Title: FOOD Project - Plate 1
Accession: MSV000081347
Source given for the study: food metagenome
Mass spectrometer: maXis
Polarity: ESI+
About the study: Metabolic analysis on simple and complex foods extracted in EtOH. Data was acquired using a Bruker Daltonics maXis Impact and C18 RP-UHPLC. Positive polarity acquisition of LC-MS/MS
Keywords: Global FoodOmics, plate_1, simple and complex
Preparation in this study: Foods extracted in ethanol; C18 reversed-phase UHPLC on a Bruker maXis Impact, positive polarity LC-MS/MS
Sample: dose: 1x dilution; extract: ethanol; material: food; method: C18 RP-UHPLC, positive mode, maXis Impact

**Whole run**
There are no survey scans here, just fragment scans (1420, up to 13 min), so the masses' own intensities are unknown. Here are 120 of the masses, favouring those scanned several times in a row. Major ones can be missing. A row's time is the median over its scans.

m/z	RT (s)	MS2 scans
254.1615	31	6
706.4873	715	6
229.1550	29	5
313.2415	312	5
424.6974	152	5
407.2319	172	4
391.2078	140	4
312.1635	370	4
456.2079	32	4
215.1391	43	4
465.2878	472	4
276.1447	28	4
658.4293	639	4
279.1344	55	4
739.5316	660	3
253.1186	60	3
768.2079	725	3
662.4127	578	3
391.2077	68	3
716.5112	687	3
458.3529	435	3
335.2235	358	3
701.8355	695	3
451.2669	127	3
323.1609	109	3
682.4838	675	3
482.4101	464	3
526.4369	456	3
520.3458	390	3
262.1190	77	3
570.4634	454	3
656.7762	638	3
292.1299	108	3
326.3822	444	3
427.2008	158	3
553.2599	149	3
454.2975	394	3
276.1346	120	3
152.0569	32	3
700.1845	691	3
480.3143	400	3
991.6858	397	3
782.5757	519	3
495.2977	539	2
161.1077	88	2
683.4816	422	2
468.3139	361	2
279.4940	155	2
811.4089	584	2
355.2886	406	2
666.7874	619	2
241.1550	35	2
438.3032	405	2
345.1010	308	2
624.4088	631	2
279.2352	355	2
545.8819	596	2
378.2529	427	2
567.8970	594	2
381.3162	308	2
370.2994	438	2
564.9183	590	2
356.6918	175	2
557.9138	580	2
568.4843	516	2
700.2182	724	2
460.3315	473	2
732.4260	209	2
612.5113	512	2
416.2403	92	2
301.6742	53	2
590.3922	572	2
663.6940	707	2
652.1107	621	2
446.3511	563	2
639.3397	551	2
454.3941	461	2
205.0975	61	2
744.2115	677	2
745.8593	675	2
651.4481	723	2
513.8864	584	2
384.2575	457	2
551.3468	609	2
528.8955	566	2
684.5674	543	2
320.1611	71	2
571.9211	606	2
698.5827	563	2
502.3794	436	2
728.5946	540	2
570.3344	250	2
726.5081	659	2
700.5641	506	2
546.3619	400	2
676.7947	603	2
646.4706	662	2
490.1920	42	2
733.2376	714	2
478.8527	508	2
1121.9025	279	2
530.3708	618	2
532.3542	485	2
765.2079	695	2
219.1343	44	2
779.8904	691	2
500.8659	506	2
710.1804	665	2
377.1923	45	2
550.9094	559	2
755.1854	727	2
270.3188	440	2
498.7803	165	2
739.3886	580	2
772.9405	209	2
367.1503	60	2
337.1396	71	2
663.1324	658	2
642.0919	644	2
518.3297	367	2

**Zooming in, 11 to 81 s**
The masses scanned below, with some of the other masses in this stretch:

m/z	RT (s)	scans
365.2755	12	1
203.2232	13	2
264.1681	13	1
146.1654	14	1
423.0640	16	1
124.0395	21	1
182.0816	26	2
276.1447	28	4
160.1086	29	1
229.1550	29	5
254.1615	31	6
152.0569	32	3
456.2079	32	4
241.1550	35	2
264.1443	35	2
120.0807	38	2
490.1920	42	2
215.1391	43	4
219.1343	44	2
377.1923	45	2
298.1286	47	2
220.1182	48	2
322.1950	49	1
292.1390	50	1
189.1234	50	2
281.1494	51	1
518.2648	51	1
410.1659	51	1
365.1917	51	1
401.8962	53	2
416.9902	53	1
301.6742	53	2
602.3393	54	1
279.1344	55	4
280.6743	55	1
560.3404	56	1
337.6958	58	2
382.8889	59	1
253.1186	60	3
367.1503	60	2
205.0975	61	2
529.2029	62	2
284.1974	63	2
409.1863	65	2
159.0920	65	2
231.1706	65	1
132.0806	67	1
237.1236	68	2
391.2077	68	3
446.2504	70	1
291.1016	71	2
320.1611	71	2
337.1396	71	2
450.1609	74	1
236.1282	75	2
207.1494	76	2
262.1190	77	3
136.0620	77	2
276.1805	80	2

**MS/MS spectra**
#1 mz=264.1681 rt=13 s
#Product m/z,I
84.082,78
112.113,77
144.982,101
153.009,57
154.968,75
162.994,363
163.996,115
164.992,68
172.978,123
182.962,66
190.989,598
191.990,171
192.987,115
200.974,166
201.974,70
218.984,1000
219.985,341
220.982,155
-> By mass alone: 112.113 C7H14N+, 84.082 C5H10N+.

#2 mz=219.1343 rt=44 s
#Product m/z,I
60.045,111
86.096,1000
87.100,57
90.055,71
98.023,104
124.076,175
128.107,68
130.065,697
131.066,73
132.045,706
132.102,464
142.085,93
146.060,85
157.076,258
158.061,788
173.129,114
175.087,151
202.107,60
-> [M+H]+ of C9H18N2O4; a weak lead is Serylleucine, CC(C)CC(NC(=O)C(N)CO)C(=O)O or something close to it. Likely class: Carboxylic acids and derivatives.
Peaks: 202.107 = C9H16NO4+ (NH3 lost); 173.129 = C8H17N2O2+ (CH2O2 lost); 142.085 = C7H12NO2+ (C2H7NO2 lost); 132.102 = C6H14NO2+ (C3H5NO2 lost); 130.065 = C9H8N+; 128.107 = C7H14NO+ (C2H5NO3 lost); 124.076 = C7H10NO+; 98.023 = C4H4NO2+; 90.055 = C3H8NO2+; 86.096 = C5H12N+; 60.045 = C2H6NO+
Chance of each structure for C9H18N2O4 [M+H]+: Serylleucine, CC(C)CC(NC(=O)C(N)CO)C(=O)O (16%); Ser-Ile, CCC(C)C(NC(=O)C(N)CO)C(=O)O (4%); something else (80%)

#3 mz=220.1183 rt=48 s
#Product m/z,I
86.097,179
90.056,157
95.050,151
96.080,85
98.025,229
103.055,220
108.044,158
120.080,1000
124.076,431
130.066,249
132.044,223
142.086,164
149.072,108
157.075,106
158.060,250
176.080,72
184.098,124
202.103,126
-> [M+H]+ of C9H17NO5, probably pantothenic acid, CC(C)(CO)C(O)C(=O)NCCC(=O)O.
Peaks: 184.098 = C9H14NO3+ (2 H2O lost); 142.086 = C7H12NO2+ (C2H6O3 lost); 132.044 = C8H6NO+; 130.066 = C9H8N+; 124.076 = C7H10NO+; 120.080 = C8H10N+; 108.044 = C6H6NO+; 103.055 = C8H7+; 98.025 = C4H4NO2+; 96.080 = C6H10N+; 95.050 = C6H7O+; 90.056 = C3H8NO2+; 86.097 = C5H12N+
Chance of each structure for C9H17NO5 [M+H]+: pantothenic acid, CC(C)(CO)C(O)C(=O)NCCC(=O)O (85%); something else (15%)

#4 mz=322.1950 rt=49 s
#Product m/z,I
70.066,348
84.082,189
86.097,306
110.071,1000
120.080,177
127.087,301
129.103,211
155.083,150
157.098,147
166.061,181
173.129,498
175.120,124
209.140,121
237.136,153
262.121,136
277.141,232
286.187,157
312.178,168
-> By mass alone: 86.097 C5H12N+, 84.082 C5H10N+, 70.066 C4H8N+. Commonly read as 86.097 (leucine or isoleucine immonium), 84.082 (lysine or pipecolate immonium), 70.066 (proline immonium), though other structures fit.

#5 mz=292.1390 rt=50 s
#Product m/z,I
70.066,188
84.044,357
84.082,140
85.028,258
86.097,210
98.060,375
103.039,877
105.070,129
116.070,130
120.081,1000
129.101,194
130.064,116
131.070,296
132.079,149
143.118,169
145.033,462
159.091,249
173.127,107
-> By mass alone: 120.081 C8H10N+, 116.070 C5H10NO2+, 103.039 C4H7O3+, 86.097 C5H12N+, 84.082 C5H10N+, 70.066 C4H8N+. Commonly read as 120.081 (phenylalanine immonium), 86.097 (leucine or isoleucine immonium), 70.066 (proline immonium), though other structures fit.

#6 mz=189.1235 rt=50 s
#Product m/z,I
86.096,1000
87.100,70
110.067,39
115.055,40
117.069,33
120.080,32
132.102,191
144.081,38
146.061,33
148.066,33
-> [M+H]+ of C8H16N2O3; a weak lead is Gly-Leu, CC(C)CC(NC(=O)CN)C(=O)O or something close to it. Likely class: Carboxylic acids and derivatives.
Peaks: 132.102 = C6H14NO2+ (C2H3NO lost); 86.096 = C5H12N+
Chance of each structure for C8H16N2O3 [M+H]+: Gly-Leu, CC(C)CC(NC(=O)CN)C(=O)O (49%); Gly-Ile, CCC(C)C(NC(=O)CN)C(=O)O (3%); something else (48%)

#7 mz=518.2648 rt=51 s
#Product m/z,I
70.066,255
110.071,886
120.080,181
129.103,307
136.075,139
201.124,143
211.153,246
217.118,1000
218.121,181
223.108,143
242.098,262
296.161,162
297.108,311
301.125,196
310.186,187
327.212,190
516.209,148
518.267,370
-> By mass alone: 70.066 C4H8N+. Commonly read as 70.066 (proline immonium), though other structures fit.

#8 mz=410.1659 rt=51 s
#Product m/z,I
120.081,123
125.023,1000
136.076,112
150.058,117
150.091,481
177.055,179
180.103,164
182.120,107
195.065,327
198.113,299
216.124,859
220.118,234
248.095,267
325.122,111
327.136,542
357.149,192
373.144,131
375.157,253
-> By mass alone: 120.081 C8H10N+.

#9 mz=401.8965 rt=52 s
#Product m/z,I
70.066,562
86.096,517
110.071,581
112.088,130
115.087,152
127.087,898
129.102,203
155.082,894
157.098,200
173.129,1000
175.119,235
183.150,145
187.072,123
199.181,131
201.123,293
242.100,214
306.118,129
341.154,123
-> By mass alone: 115.087 C5H11N2O+, 86.096 C5H12N+, 70.066 C4H8N+. Commonly read as 86.096 (leucine or isoleucine immonium), 70.066 (proline immonium), though other structures fit.

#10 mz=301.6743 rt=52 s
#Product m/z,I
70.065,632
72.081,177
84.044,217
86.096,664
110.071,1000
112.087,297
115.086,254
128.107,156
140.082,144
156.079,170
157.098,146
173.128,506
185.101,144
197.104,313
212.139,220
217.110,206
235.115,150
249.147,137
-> By mass alone: 86.096 C5H12N+, 72.081 C4H10N+, 70.065 C4H8N+. Commonly read as 86.096 (leucine or isoleucine immonium), 70.065 (proline immonium), though other structures fit.

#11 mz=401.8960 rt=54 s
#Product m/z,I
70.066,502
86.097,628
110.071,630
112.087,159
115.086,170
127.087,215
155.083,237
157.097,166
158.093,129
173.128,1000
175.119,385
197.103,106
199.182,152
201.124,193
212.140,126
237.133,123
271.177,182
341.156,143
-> By mass alone: 115.086 C5H11N2O+, 86.097 C5H12N+, 70.066 C4H8N+. Commonly read as 86.097 (leucine or isoleucine immonium), 70.066 (proline immonium), though other structures fit.

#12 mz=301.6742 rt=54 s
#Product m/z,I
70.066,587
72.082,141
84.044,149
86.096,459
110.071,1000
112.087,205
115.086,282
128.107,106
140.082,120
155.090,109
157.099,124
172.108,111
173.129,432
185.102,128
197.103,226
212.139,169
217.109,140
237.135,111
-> By mass alone: 86.096 C5H12N+, 84.044 C4H6NO+, 72.082 C4H10N+, 70.066 C4H8N+. Commonly read as 86.096 (leucine or isoleucine immonium), 70.066 (proline immonium), though other structures fit.

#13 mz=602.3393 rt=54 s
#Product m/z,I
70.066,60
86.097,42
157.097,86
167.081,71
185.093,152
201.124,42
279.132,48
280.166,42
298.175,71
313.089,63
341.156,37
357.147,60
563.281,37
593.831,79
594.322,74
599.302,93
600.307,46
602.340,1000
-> By mass alone: 86.097 C5H12N+, 70.066 C4H8N+. Commonly read as 86.097 (leucine or isoleucine immonium), 70.066 (proline immonium), though other structures fit.

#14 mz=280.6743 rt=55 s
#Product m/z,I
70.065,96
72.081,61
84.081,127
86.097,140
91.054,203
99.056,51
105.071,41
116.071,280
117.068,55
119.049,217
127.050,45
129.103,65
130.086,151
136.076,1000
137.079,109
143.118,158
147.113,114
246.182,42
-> By mass alone: 72.081 C4H10N+, 70.065 C4H8N+.

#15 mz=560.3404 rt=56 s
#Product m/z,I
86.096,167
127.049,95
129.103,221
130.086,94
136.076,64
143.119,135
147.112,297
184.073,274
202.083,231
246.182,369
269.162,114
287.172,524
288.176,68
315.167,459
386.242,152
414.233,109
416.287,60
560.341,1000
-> By mass alone: 147.112 C6H15N2O2+, 86.096 C5H12N+.

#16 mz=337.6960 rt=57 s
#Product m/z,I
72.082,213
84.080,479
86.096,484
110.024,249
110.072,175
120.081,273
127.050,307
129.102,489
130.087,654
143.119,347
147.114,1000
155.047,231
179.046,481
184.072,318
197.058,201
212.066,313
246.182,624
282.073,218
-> By mass alone: 120.081 C8H10N+, 110.024 C5H4NO2+, 86.096 C5H12N+, 84.080 C5H10N+, 72.082 C4H10N+. Commonly read as 120.081 (phenylalanine immonium), 84.080 (lysine or pipecolate immonium), though other structures fit.

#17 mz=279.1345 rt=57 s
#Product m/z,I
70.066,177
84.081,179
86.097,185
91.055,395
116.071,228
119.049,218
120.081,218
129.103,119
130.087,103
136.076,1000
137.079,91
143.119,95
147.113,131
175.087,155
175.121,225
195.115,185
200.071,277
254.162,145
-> [M+H]+ of C14H18N2O4; a weak lead is tyrosyl-proline, NC(Cc1ccc(O)cc1)C(=O)N1CCCC1C(=O)O or something close to it.
Peaks: 200.071 = C12H10NO2+; 195.115 = C10H15N2O2+ (C4H4O2 lost); 175.087 = C10H11N2O+; 147.113 = C6H15N2O2+; 143.119 = C7H15N2O+; 136.076 = C8H10NO+; 130.087 = C6H12NO2+; 129.103 = C6H13N2O+; 120.081 = C8H10N+; 119.049 = C8H7O+; 116.071 = C5H10NO2+; 91.055 = C7H7+; 86.097 = C5H12N+; 84.081 = C5H10N+; 70.066 = C4H8N+

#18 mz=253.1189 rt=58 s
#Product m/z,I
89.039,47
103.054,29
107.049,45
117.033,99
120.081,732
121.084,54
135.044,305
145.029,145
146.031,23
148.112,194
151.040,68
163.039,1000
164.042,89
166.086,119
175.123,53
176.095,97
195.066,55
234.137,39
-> Likely Ser-phe, NC(CO)C(=O)NC(Cc1ccccc1)C(=O)O or a close isomer (C12H16N2O4, [M+H]+).
Peaks: 195.066 = C10H11O4+ (C2H6N2 lost); 175.123 = C11H15N2+ (CH2O4 lost); 166.086 = C9H12NO2+ (C3H5NO2 lost); 163.039 = C9H7O3+ (C3H10N2O lost); 151.040 = C8H7O3+; 148.112 = C10H14N+; 145.029 = C9H5O2+; 135.044 = C8H7O2+; 120.081 = C8H10N+; 117.033 = C8H5O+; 107.049 = C7H7O+; 89.039 = C7H5+
Chance of each structure for C12H16N2O4 [M+H]+: Ser-phe, NC(CO)C(=O)NC(Cc1ccccc1)C(=O)O (43%); something else (57%)

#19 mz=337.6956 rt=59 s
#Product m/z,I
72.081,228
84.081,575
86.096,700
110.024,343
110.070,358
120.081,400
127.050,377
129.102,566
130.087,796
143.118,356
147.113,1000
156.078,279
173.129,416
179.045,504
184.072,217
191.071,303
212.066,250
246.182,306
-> By mass alone: 120.081 C8H10N+, 86.096 C5H12N+, 84.081 C5H10N+, 72.081 C4H10N+. Commonly read as 120.081 (phenylalanine immonium), 84.081 (lysine or pipecolate immonium), though other structures fit.

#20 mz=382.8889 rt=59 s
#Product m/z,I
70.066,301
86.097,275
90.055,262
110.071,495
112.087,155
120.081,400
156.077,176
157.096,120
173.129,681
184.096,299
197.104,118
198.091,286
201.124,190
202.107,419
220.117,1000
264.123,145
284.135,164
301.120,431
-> By mass alone: 120.081 C8H10N+, 90.055 C3H8NO2+, 86.097 C5H12N+, 70.066 C4H8N+. Commonly read as 120.081 (phenylalanine immonium), 86.097 (leucine or isoleucine immonium), 70.066 (proline immonium), though other structures fit.

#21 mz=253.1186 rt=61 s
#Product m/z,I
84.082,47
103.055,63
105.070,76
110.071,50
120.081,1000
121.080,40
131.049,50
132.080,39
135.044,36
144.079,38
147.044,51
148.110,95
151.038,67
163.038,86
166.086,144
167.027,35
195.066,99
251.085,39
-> [M+H]+ of C12H16N2O4; a weak lead is Ser-phe, NC(CO)C(=O)NC(Cc1ccccc1)C(=O)O or something close to it.
Peaks: 195.066 = C10H11O4+ (C2H6N2 lost); 166.086 = C9H12NO2+ (C3H5NO2 lost); 163.038 = C9H7O3+ (C3H10N2O lost); 151.038 = C8H7O3+; 147.044 = C9H7O2+; 131.049 = C9H7O+; 120.081 = C8H10N+; 105.070 = C8H9+; 103.055 = C8H7+; 84.082 = C5H10N+

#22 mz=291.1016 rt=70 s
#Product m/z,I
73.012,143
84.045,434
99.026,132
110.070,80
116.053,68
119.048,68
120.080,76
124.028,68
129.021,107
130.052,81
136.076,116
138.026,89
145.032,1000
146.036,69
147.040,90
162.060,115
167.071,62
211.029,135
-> C11H19N2O5S+; most likely C11H18N2O5S as [M+H]+. No structure assigned.
Peaks: 167.071 = C9H11O3+; 162.060 = C6H12NO2S+; 147.040 = C4H7N2O4+; 145.032 = C6H9O2S+; 136.076 = C8H10NO+; 120.080 = C8H10N+; 119.048 = C8H7O+; 116.053 = C5H10NS+; 99.026 = C5H7S+; 84.045 = C4H6NO+; 73.012 = C3H5S+

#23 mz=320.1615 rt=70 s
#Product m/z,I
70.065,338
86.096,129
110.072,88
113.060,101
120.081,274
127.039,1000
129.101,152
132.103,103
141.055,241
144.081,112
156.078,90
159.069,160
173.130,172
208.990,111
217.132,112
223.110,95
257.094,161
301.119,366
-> By mass alone: 132.103 C6H14NO2+, 120.081 C8H10N+, 86.096 C5H12N+, 70.065 C4H8N+. Commonly read as 120.081 (phenylalanine immonium), 70.065 (proline immonium), though other structures fit. Tentative formulas, best first: C16H22N3O4+ 0.36.

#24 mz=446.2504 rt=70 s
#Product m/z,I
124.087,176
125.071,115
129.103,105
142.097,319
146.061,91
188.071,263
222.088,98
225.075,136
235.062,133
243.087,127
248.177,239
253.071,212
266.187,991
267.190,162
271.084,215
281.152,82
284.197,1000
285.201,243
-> C20H36N3O8+; most likely C20H35N3O8 as [M+H]+. No structure assigned.
Peaks: 284.197 = C14H26N3O3+; 271.084 = C12H15O7+; 266.187 = C14H24N3O2+; 248.177 = C14H22N3O+; 243.087 = C11H15O6+; 225.075 = C11H13O5+; 222.088 = C10H12N3O3+; 188.071 = C11H10NO2+; 146.061 = C9H8NO+; 142.097 = C6H12N3O+; 129.103 = C6H13N2O+; 125.071 = C6H9N2O+; 124.087 = C6H10N3+

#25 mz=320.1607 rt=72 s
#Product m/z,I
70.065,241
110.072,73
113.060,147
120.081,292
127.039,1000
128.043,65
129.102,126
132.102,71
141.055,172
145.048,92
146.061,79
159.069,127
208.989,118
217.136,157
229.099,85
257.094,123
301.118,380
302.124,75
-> By mass alone: 70.065 C4H8N+. Commonly read as 70.065 (proline immonium), though other structures fit. Tentative formulas, best first: C16H22N3O4+ 0.28.

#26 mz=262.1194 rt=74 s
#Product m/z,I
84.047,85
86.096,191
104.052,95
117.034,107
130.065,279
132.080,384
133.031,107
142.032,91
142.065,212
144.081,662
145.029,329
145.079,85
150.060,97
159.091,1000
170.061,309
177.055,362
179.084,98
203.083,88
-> Likely Trp-gly, NC(Cc1c[nH]c2ccccc12)C(=O)NCC(=O)O or a close isomer (C13H15N3O3, [M+H]+).
Peaks: 203.083 = C11H11N2O2+ (C2H5NO lost); 177.055 = C10H9O3+ (C3H7N3 lost); 170.061 = C11H8NO+ (C2H8N2O2 lost); 159.091 = C10H11N2+; 145.029 = C9H5O2+; 144.081 = C10H10N+; 142.065 = C10H8N+; 132.080 = C9H10N+; 130.065 = C9H8N+; 117.034 = C8H5O+; 86.096 = C5H12N+

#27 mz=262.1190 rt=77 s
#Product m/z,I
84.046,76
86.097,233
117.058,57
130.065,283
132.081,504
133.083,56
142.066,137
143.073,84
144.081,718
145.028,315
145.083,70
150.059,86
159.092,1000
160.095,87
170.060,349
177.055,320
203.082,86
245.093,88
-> Likely Trp-gly, NC(Cc1c[nH]c2ccccc12)C(=O)NCC(=O)O or a close isomer (C13H15N3O3, [M+H]+).
Peaks: 245.093 = C13H13N2O3+ (NH3 lost); 203.082 = C11H11N2O2+ (C2H5NO lost); 177.055 = C10H9O3+ (C3H7N3 lost); 170.060 = C11H8NO+ (C2H8N2O2 lost); 159.092 = C10H11N2+; 145.028 = C9H5O2+; 144.081 = C10H10N+; 142.066 = C10H8N+; 132.081 = C9H10N+; 130.065 = C9H8N+; 86.097 = C5H12N+; 84.046 = C4H6NO+

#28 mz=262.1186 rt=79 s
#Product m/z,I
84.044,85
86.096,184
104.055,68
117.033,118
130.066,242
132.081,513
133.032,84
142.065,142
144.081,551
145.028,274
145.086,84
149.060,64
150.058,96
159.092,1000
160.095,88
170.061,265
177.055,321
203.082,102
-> Likely Trp-gly, NC(Cc1c[nH]c2ccccc12)C(=O)NCC(=O)O or a close isomer (C13H15N3O3, [M+H]+).
Peaks: 203.082 = C11H11N2O2+ (C2H5NO lost); 177.055 = C10H9O3+ (C3H7N3 lost); 170.061 = C11H8NO+ (C2H8N2O2 lost); 159.092 = C10H11N2+; 149.060 = C9H9O2+; 145.028 = C9H5O2+; 144.081 = C10H10N+; 142.065 = C10H8N+; 132.081 = C9H10N+; 130.066 = C9H8N+; 86.096 = C5H12N+; 84.044 = C4H6NO+

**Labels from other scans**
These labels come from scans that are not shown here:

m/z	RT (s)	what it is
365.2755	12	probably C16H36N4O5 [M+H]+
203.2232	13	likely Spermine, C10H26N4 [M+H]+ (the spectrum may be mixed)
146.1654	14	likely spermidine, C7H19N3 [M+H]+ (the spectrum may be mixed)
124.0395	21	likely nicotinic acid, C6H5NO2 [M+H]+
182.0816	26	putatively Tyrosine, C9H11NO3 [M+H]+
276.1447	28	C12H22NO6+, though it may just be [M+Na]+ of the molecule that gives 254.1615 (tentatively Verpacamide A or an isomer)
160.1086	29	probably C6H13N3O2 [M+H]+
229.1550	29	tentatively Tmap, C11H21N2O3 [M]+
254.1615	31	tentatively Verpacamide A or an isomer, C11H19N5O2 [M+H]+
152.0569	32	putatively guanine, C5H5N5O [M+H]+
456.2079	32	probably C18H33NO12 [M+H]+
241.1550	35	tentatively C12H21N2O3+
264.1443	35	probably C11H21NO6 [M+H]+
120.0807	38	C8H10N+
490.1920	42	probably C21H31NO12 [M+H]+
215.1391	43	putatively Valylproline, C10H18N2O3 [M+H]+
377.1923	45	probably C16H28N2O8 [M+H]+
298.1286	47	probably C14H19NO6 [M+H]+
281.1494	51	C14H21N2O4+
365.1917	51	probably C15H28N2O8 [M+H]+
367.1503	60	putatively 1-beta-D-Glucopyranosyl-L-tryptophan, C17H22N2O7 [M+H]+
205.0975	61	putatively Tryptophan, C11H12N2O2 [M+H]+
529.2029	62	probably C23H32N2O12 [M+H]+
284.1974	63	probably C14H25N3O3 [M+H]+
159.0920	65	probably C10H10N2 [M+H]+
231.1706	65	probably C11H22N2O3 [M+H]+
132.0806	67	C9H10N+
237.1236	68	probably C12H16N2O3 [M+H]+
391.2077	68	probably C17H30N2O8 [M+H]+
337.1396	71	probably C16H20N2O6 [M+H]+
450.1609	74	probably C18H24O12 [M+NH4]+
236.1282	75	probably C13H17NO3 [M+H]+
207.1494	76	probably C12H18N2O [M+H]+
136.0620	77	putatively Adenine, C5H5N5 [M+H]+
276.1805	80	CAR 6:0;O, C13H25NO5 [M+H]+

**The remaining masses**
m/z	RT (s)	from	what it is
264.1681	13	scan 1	no label
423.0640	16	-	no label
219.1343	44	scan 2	tentatively Serylleucine or an isomer, C9H18N2O4 [M+H]+
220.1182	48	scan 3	likely pantothenic acid, C9H17NO5 [M+H]+
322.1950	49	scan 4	no label
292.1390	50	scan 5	no label
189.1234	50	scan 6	tentatively Gly-Leu or an isomer, C8H16N2O3 [M+H]+
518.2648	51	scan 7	no label
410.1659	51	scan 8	no label
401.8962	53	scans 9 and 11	no label
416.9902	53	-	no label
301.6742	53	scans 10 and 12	no label
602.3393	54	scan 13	no label
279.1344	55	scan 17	tentatively tyrosyl-proline or an isomer, C14H18N2O4 [M+H]+
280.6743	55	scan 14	no label
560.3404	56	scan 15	no label
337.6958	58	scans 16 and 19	no label
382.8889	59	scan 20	no label
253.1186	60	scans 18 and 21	likely Ser-phe or an isomer, C12H16N2O4 [M+H]+
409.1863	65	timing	probably [2M+H]+ of the molecule that gives 205.0975 (putatively Tryptophan)
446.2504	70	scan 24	probably C20H35N3O8 [M+H]+
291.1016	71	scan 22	probably C11H18N2O5S [M+H]+
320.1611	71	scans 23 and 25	no label
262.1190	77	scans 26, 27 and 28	likely Trp-gly or an isomer, C13H15N3O3 [M+H]+

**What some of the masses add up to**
- At 61 s, 2 masses probably come from one molecule, putatively Tryptophan (C11H12N2O2): 205.0975 [M+H]+ and 409.1863 [2M+H]+.